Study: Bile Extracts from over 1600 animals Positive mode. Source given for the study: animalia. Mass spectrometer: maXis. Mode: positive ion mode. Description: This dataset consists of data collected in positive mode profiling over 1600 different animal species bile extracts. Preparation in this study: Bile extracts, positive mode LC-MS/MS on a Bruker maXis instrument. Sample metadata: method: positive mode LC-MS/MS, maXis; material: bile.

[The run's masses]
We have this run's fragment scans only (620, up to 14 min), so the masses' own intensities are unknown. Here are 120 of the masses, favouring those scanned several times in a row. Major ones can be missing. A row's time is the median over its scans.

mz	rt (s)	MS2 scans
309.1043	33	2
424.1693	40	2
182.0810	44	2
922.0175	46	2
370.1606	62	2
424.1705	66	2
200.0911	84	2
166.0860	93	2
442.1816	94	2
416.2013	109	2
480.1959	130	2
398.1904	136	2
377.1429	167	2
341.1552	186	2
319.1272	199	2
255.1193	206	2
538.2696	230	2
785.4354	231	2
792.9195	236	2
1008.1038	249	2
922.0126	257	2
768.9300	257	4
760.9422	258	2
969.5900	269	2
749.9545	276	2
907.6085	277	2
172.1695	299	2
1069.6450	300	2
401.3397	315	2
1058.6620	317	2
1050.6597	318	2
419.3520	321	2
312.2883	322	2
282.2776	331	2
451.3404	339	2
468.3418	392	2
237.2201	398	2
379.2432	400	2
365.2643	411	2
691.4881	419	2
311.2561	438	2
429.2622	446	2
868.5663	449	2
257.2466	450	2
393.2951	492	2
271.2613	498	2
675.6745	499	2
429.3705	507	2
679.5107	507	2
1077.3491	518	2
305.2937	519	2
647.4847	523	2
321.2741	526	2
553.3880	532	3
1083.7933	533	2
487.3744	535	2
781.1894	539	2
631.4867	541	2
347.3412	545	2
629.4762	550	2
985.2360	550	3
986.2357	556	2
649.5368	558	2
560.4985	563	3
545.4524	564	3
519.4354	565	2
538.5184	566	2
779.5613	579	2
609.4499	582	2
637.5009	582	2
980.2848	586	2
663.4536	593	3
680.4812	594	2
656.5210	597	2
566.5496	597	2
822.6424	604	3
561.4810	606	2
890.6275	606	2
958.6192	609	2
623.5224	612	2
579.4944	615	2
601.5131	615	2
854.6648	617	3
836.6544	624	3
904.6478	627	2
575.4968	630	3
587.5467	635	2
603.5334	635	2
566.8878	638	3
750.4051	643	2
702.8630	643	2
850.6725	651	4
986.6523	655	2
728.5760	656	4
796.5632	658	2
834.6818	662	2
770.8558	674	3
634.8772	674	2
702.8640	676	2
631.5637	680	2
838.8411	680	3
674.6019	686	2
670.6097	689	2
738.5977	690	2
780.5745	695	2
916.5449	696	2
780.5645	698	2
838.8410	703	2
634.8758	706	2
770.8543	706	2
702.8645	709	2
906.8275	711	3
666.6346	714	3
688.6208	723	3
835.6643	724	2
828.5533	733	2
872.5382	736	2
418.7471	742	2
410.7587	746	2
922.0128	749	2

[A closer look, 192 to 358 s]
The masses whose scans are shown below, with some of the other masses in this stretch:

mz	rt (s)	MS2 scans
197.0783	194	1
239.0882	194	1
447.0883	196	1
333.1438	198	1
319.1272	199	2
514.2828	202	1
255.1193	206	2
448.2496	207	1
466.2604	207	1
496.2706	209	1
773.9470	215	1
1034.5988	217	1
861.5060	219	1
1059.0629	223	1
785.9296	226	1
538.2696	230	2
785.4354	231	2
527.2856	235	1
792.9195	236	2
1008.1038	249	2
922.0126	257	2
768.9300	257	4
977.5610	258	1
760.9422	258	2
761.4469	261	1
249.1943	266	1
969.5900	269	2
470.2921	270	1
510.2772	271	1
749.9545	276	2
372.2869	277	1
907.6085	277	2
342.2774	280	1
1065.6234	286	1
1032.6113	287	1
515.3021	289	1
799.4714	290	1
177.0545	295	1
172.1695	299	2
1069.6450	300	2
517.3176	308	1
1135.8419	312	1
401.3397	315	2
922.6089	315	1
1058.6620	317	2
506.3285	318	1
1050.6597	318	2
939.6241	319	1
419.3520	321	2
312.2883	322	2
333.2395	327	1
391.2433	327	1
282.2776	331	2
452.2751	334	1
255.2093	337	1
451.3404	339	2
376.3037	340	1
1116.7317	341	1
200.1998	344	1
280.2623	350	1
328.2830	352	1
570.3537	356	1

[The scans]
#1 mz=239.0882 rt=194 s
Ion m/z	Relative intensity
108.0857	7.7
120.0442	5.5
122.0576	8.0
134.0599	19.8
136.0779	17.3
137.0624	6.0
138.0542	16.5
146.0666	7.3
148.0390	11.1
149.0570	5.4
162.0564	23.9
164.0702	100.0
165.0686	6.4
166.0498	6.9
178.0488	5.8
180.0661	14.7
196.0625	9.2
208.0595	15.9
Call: No annotation.

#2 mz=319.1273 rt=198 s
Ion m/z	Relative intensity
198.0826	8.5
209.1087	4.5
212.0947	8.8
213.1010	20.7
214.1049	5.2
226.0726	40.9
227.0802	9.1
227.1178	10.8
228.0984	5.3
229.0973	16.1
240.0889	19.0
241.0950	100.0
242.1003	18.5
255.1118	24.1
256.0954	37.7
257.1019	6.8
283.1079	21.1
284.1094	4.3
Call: Ion C16H19N2O5+, likely [M+H]+ of C16H18N2O5; structure open.
Assigned peaks: 283.1079 = C16H15N2O3+ | 256.0954 = C15H14NO3+ | 255.1118 = C15H15N2O2+ | 241.0950 = C14H13N2O2+ | 229.0973 = C13H13N2O2+ | 227.1178 = C14H15N2O+ | 227.0802 = C13H11N2O2+ | 213.1010 = C13H13N2O+ | 209.1087 = C14H13N2+
Possible structures for C16H18N2O5 [M+H]+ (probability): C=CC1=C(C)C(O)(C=C2NC(=O)C(CCC(=O)O)=C2C)NC1=O: 10% | C=CC1=C(C)C(=O)NC1(O)C=C1NC(=O)C(CCC(=O)O)=C1C: 8% | C=CC1=C(C)C(=O)NC1=CC1(O)NC(=O)C(CCC(=O)O)=C1C: 5% | none of these: 77%

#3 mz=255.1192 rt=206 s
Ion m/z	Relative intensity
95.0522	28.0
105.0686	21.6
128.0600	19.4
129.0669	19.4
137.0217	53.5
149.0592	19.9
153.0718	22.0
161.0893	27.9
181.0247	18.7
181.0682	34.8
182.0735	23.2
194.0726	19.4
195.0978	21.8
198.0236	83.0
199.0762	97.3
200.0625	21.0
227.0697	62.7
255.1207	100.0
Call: Mass differences fit C2H4O2 to 195.0978.

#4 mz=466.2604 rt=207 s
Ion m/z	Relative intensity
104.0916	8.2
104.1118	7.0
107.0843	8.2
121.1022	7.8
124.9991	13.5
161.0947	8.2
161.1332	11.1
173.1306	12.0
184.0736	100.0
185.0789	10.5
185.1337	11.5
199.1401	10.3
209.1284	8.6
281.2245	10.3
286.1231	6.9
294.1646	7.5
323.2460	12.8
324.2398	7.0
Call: Small ions: 161.1332 C12H17+, 121.1022 C9H13+.

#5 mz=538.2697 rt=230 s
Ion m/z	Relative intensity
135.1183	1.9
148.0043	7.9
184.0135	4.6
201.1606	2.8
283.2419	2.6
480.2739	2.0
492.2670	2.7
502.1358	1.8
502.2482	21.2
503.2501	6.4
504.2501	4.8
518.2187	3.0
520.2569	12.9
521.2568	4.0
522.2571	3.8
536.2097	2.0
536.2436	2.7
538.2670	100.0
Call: Mass differences fit H2O to 520.2569, 2 H2O to 502.2482, CH2O2 to 492.2670. Candidate ion formulas, none certain: C30H37FN3O5+ 0.10.

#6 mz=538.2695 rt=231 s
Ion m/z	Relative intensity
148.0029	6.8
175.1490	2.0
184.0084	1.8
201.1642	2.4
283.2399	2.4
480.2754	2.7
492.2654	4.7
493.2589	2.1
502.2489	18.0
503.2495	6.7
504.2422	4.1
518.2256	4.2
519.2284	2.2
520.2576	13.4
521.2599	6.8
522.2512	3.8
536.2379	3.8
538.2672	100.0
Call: Mass differences fit H2O to 520.2576, 2 H2O to 502.2489, CH2O2 to 492.2654.

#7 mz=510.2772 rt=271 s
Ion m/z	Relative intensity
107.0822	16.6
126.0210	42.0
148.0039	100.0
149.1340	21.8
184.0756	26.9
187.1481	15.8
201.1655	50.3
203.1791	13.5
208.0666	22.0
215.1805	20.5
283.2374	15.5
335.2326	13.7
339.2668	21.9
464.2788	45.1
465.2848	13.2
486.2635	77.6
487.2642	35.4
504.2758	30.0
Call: Unassigned.

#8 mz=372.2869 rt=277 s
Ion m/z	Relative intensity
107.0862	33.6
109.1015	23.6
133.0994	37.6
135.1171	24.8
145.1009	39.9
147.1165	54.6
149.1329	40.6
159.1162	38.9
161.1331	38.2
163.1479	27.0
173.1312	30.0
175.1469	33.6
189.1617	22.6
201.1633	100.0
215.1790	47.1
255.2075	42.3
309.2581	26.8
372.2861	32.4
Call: Ion formula probably C24H38NO2+. Class: Steroids and steroid derivatives.
Assigned peaks: 372.2861 = precursor | 309.2581 = C23H33+ | 215.1790 = C16H23+ | 201.1633 = C15H21+ | 189.1617 = C14H21+ | 175.1469 = C13H19+ | 173.1312 = C13H17+ | 163.1479 = C12H19+ | 161.1331 = C12H17+ | 159.1162 = C12H15+ | 149.1329 = C11H17+ | 147.1165 = C11H15+ | 145.1009 = C11H13+ | 135.1171 = C10H15+ | 133.0994 = C10H13+ | 109.1015 = C8H13+ | 107.0862 = C8H11+

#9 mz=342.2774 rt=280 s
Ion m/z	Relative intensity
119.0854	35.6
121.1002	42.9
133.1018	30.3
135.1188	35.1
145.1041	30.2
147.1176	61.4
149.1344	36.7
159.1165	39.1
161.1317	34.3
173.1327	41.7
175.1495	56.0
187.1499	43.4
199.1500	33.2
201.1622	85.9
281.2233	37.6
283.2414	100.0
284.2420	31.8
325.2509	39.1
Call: Ion C23H36NO+, likely [M+H-2H2O]+ of C23H39NO3; structure open. Class: Steroids and steroid derivatives.
Assigned peaks: 325.2509 = C23H33O+ | 283.2414 = C21H31+ | 281.2233 = C21H29+ | 201.1622 = C15H21+ | 175.1495 = C13H19+ | 173.1327 = C13H17+ | 161.1317 = C12H17+ | 159.1165 = C12H15+ | 147.1176 = C11H15+ | 133.1018 = C10H13+ | 121.1002 = C9H13+ | 119.0854 = C9H11+
Possible structures for C23H39NO3 [M+H-2H2O]+ (probability): CC(CC(N)=O)C1CCC2C3C(O)CC4CC(O)CCC4(C)C3CCC12C: 29% | CC(CC(N)=O)C1CCC2C3CCC4CC(O)CCC4(C)C3CC(O)C12C: 26% | none of these: 45%

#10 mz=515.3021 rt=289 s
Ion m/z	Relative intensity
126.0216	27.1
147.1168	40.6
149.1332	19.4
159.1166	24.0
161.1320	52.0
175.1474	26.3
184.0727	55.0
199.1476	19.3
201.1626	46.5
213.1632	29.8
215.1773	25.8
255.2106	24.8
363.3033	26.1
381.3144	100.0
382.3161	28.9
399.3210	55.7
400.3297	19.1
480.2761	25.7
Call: Small ions: 159.1166 C12H15+, 149.1332 C11H17+, 147.1168 C11H15+.

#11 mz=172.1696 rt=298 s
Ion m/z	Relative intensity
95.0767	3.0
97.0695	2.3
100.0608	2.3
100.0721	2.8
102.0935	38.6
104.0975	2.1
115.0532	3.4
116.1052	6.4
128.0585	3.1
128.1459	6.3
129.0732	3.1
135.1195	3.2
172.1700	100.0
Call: Ion formula probably C10H22NO+.

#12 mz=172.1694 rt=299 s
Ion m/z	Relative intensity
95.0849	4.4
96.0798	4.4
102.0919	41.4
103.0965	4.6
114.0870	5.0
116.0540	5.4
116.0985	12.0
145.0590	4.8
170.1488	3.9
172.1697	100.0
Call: Ion C10H22NO+, likely [M+H]+ of C10H21NO; structure open.
Assigned peaks: 172.1697 = precursor | 102.0919 = C5H12NO+ | 95.0849 = C7H11+
Possible structures for C10H21NO [M+H]+ (probability): Decanamide, CCCCCCCCCC(N)=O: 6% | N-pentylpentanamide, CCCCCNC(=O)CCCC: 4% | N-octylacetamide, CCCCCCCCNC(C)=O: 3% | none of these: 87%

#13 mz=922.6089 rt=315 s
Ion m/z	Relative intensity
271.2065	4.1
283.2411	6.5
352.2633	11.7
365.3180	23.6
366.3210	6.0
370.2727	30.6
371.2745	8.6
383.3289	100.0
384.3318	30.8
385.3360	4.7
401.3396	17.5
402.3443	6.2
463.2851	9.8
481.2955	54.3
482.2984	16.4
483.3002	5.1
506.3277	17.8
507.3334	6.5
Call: Ion formula probably C52H86N2NaO10+. The selected precursor is its M+1 isotope peak.

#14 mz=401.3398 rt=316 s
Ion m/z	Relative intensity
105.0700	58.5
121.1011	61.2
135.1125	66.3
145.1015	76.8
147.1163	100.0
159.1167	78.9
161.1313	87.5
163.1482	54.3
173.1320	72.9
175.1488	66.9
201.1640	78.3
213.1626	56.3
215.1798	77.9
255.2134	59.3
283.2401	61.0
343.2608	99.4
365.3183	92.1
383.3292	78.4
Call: Ion formula C27H45O2+; adduct and structure open. Class: Steroids and steroid derivatives.
Assigned peaks: 383.3292 = C27H43O+ | 365.3183 = C27H41+ | 343.2608 = C23H35O2+ | 283.2401 = C21H31+ | 215.1798 = C16H23+ | 213.1626 = C16H21+ | 201.1640 = C15H21+ | 175.1488 = C13H19+ | 173.1320 = C13H17+ | 163.1482 = C12H19+ | 161.1313 = C12H17+ | 159.1167 = C12H15+ | 147.1163 = C11H15+ | 145.1015 = C11H13+ | 121.1011 = C9H13+ | 105.0700 = C8H9+

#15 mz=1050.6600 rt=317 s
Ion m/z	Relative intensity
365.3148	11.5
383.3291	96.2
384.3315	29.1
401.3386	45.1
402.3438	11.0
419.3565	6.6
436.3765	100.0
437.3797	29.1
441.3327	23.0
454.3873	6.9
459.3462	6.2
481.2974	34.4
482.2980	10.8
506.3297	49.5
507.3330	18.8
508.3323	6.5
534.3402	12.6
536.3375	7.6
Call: Ion C54H100NO14S2+, likely [2M+NH4]+ of C27H48O7S; structure open. Class: Steroids and steroid derivatives. Another ion of the same compound would help confirm this.
Assigned peaks: 454.3873 = C27H52NO4+ | 441.3327 = C29H45O3+ | 436.3765 = C27H50NO3+ | 419.3565 = C24H51O3S+ | 401.3386 = C27H45O2+ | 383.3291 = C27H43O+

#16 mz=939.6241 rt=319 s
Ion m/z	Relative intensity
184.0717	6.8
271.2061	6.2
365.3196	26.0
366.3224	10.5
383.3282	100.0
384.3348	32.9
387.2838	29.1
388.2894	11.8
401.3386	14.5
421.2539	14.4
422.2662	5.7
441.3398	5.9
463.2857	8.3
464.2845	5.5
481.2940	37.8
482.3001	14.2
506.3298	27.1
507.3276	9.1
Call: Ion formula probably C54H92KO10+. Another ion of the same compound would help confirm this.
Assigned peaks: 441.3398 = C29H45O3+ | 401.3386 = C27H45O2+ | 383.3282 = C27H43O+ | 271.2061 = C19H27O+

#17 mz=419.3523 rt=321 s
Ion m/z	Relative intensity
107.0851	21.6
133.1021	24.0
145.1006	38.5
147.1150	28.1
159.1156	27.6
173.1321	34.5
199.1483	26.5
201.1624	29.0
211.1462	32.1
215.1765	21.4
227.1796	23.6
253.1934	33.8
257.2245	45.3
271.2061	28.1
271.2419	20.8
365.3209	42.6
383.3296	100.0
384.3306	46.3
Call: Ion formula C27H47O3+; adduct and structure open. This scan alone may not settle the call.
Assigned peaks: 383.3296 = C27H43O+ | 365.3209 = C27H41+ | 271.2419 = C20H31+ | 257.2245 = C19H29+ | 227.1796 = C17H23+ | 211.1462 = C16H19+ | 201.1624 = C15H21+ | 199.1483 = C15H19+ | 173.1321 = C13H17+ | 159.1156 = C12H15+ | 147.1150 = C11H15+ | 145.1006 = C11H13+ | 133.1021 = C10H13+ | 107.0851 = C8H11+
Possible structures (probability): CC(C)=CCCC(C)C1CCC2C3C(O)CC4CC(O)CCC4(C)C3CC(O)C12C as [M+H]+: 14% | 7alpha,12alpha-dihydroxy-5beta-cholestan-3-one, CC(C)CCCC(C)C1CCC2C3C(O)CC4CC(=O)CCC4(C)C3CC(O)C12C as [M+H]+: 4% | 5beta-cholestane-3alpha,7alpha,12alpha,26-tetrol, CC(CO)CCCC(C)C1CCC2C3C(O)CC4CC(O)CCC4(C)C3CC(O)C12C as [M+H-H2O]+: 3% | none of these: 79%

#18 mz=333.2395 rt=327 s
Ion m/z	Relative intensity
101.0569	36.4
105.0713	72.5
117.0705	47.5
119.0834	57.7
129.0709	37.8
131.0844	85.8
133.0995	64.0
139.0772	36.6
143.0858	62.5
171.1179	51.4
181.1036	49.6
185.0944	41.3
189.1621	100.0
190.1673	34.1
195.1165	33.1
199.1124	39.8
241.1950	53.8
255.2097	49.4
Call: Ion formula probably C21H33O3+.

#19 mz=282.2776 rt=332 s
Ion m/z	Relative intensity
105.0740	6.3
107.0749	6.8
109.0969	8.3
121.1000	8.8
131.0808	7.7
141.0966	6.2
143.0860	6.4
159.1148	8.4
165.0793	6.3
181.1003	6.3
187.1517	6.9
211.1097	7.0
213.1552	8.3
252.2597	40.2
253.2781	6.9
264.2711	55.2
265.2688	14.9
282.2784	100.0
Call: Ion formula probably C18H36NO+.

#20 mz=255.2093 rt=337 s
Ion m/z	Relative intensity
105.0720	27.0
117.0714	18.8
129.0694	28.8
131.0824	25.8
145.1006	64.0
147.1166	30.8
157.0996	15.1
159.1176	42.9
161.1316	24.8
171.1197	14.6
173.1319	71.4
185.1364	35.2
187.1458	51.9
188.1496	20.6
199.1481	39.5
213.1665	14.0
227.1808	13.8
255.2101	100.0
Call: Ion formula probably C19H27+. Possibly formed in the source.

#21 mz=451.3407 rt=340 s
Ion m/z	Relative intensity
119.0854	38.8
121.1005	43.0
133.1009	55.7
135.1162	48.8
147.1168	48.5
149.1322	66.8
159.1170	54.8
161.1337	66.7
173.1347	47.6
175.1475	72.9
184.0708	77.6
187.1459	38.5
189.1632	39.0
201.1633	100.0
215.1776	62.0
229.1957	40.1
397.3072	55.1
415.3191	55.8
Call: Mass differences fit 2 H2O to 415.3191, 3 H2O to 397.3072. Small ions: 159.1170 C12H15+, 149.1322 C11H17+, 147.1168 C11H15+, 119.0854 C9H11+.

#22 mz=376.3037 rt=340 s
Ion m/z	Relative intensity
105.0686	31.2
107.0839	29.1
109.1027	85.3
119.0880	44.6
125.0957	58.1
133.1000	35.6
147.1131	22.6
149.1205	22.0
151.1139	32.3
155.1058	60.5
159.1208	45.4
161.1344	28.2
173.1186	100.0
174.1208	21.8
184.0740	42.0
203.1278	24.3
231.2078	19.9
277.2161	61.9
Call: Unassigned.

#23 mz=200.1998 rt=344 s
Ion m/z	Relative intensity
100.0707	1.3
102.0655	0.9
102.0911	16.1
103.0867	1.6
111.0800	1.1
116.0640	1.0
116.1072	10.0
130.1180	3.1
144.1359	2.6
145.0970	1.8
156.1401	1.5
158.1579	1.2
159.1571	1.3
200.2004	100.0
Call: Ion C12H26NO+, likely [M+H]+ of C12H25NO; structure open. This scan alone may not settle the call.
Assigned peaks: 200.2004 = precursor | 116.1072 = C6H14NO+ | 102.0911 = C5H12NO+
Possible structures for C12H25NO [M+H]+ (probability): N,N-Dimethyldecanamide, CCCCCCCCCC(=O)N(C)C: 14% | Dodecanamide, CCCCCCCCCCCC(N)=O: 5% | N-hexylhexanamide, CCCCCCNC(=O)CCCCC: 3% | none of these: 78%

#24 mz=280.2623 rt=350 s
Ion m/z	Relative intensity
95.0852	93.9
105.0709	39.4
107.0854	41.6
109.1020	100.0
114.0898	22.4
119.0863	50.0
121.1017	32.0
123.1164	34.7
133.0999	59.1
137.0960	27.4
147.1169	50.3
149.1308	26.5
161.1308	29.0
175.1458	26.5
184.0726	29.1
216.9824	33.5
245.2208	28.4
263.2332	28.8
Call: Tentatively the lipid FA 18:2 amide (C18H33NO, [M+H]+).
Assigned peaks: 149.1308 = C11H17+ | 147.1169 = C11H15+ | 137.0960 = C9H13O+ | 133.0999 = C10H13+ | 123.1164 = C9H15+ | 121.1017 = C9H13+ | 119.0863 = C9H11+ | 114.0898 = C6H12NO+ | 109.1020 = C8H13+ | 107.0854 = C8H11+ | 105.0709 = C8H9+ | 95.0852 = C7H11+

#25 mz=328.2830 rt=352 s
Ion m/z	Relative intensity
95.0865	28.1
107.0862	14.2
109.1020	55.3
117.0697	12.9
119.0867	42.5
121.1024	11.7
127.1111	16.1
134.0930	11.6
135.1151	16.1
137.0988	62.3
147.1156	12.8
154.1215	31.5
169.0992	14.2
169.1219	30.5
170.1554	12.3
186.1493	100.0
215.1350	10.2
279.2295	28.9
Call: Ion formula probably C19H38NO3+.
Assigned peaks: 279.2295 = C18H31O2+ | 186.1493 = C10H20NO2+ | 169.1219 = C10H17O2+ | 154.1215 = C9H16NO+ | 147.1156 = C11H15+ | 135.1151 = C10H15+ | 127.1111 = C8H15O+ | 121.1024 = C9H13+ | 119.0867 = C9H11+ | 117.0697 = C9H9+ | 109.1020 = C8H13+ | 107.0862 = C8H11+ | 95.0865 = C7H11+

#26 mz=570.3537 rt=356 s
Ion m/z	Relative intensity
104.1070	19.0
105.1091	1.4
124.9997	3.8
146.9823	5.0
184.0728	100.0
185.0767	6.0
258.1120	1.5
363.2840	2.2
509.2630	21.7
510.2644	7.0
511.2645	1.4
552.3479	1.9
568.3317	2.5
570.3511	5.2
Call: Probably LPC 22:5, C30H52NO7P, as [M+H]+.
Assigned peaks: 570.3511 = precursor | 104.1070 = C5H14NO+

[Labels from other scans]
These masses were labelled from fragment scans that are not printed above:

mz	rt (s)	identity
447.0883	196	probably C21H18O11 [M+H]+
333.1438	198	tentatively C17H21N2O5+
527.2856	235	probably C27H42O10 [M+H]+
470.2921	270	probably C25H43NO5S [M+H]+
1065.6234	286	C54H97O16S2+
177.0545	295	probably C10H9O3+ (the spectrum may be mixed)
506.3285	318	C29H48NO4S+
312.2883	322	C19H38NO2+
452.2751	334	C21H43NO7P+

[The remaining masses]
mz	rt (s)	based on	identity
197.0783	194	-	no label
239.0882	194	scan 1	no label
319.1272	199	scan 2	probably C16H18N2O5 [M+H]+
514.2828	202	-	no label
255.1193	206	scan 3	no label
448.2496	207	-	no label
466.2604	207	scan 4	no label
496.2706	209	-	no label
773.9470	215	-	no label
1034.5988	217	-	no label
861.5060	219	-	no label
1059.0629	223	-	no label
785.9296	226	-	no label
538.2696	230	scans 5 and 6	no label
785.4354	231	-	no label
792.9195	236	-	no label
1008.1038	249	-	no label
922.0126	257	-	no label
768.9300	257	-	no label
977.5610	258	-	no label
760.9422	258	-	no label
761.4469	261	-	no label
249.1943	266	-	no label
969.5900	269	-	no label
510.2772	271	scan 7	no label
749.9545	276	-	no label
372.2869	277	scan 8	tentatively C24H38NO2+
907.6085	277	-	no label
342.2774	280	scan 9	probably C23H39NO3 [M+H-2H2O]+
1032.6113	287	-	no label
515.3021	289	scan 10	no label
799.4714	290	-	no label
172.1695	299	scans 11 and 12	probably C10H21NO [M+H]+
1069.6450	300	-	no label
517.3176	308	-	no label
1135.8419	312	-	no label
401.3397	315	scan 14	C27H45O2+
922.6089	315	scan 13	perhaps an isotope peak of C52H86N2NaO10+
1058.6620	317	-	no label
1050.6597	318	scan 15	probably C27H48O7S [2M+NH4]+
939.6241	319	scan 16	tentatively C54H92KO10+
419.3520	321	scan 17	probably C27H47O3+
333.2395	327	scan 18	tentatively C21H33O3+
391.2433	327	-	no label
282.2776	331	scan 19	tentatively C18H36NO+
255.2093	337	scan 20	tentatively C19H27+
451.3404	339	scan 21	no label
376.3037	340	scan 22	no label
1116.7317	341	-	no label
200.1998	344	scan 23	probably C12H25NO [M+H]+
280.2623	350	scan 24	tentatively FA 18:2 amide, C18H33NO [M+H]+
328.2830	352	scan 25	tentatively C19H38NO3+
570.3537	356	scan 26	likely LPC 22:5, C30H52NO7P [M+H]+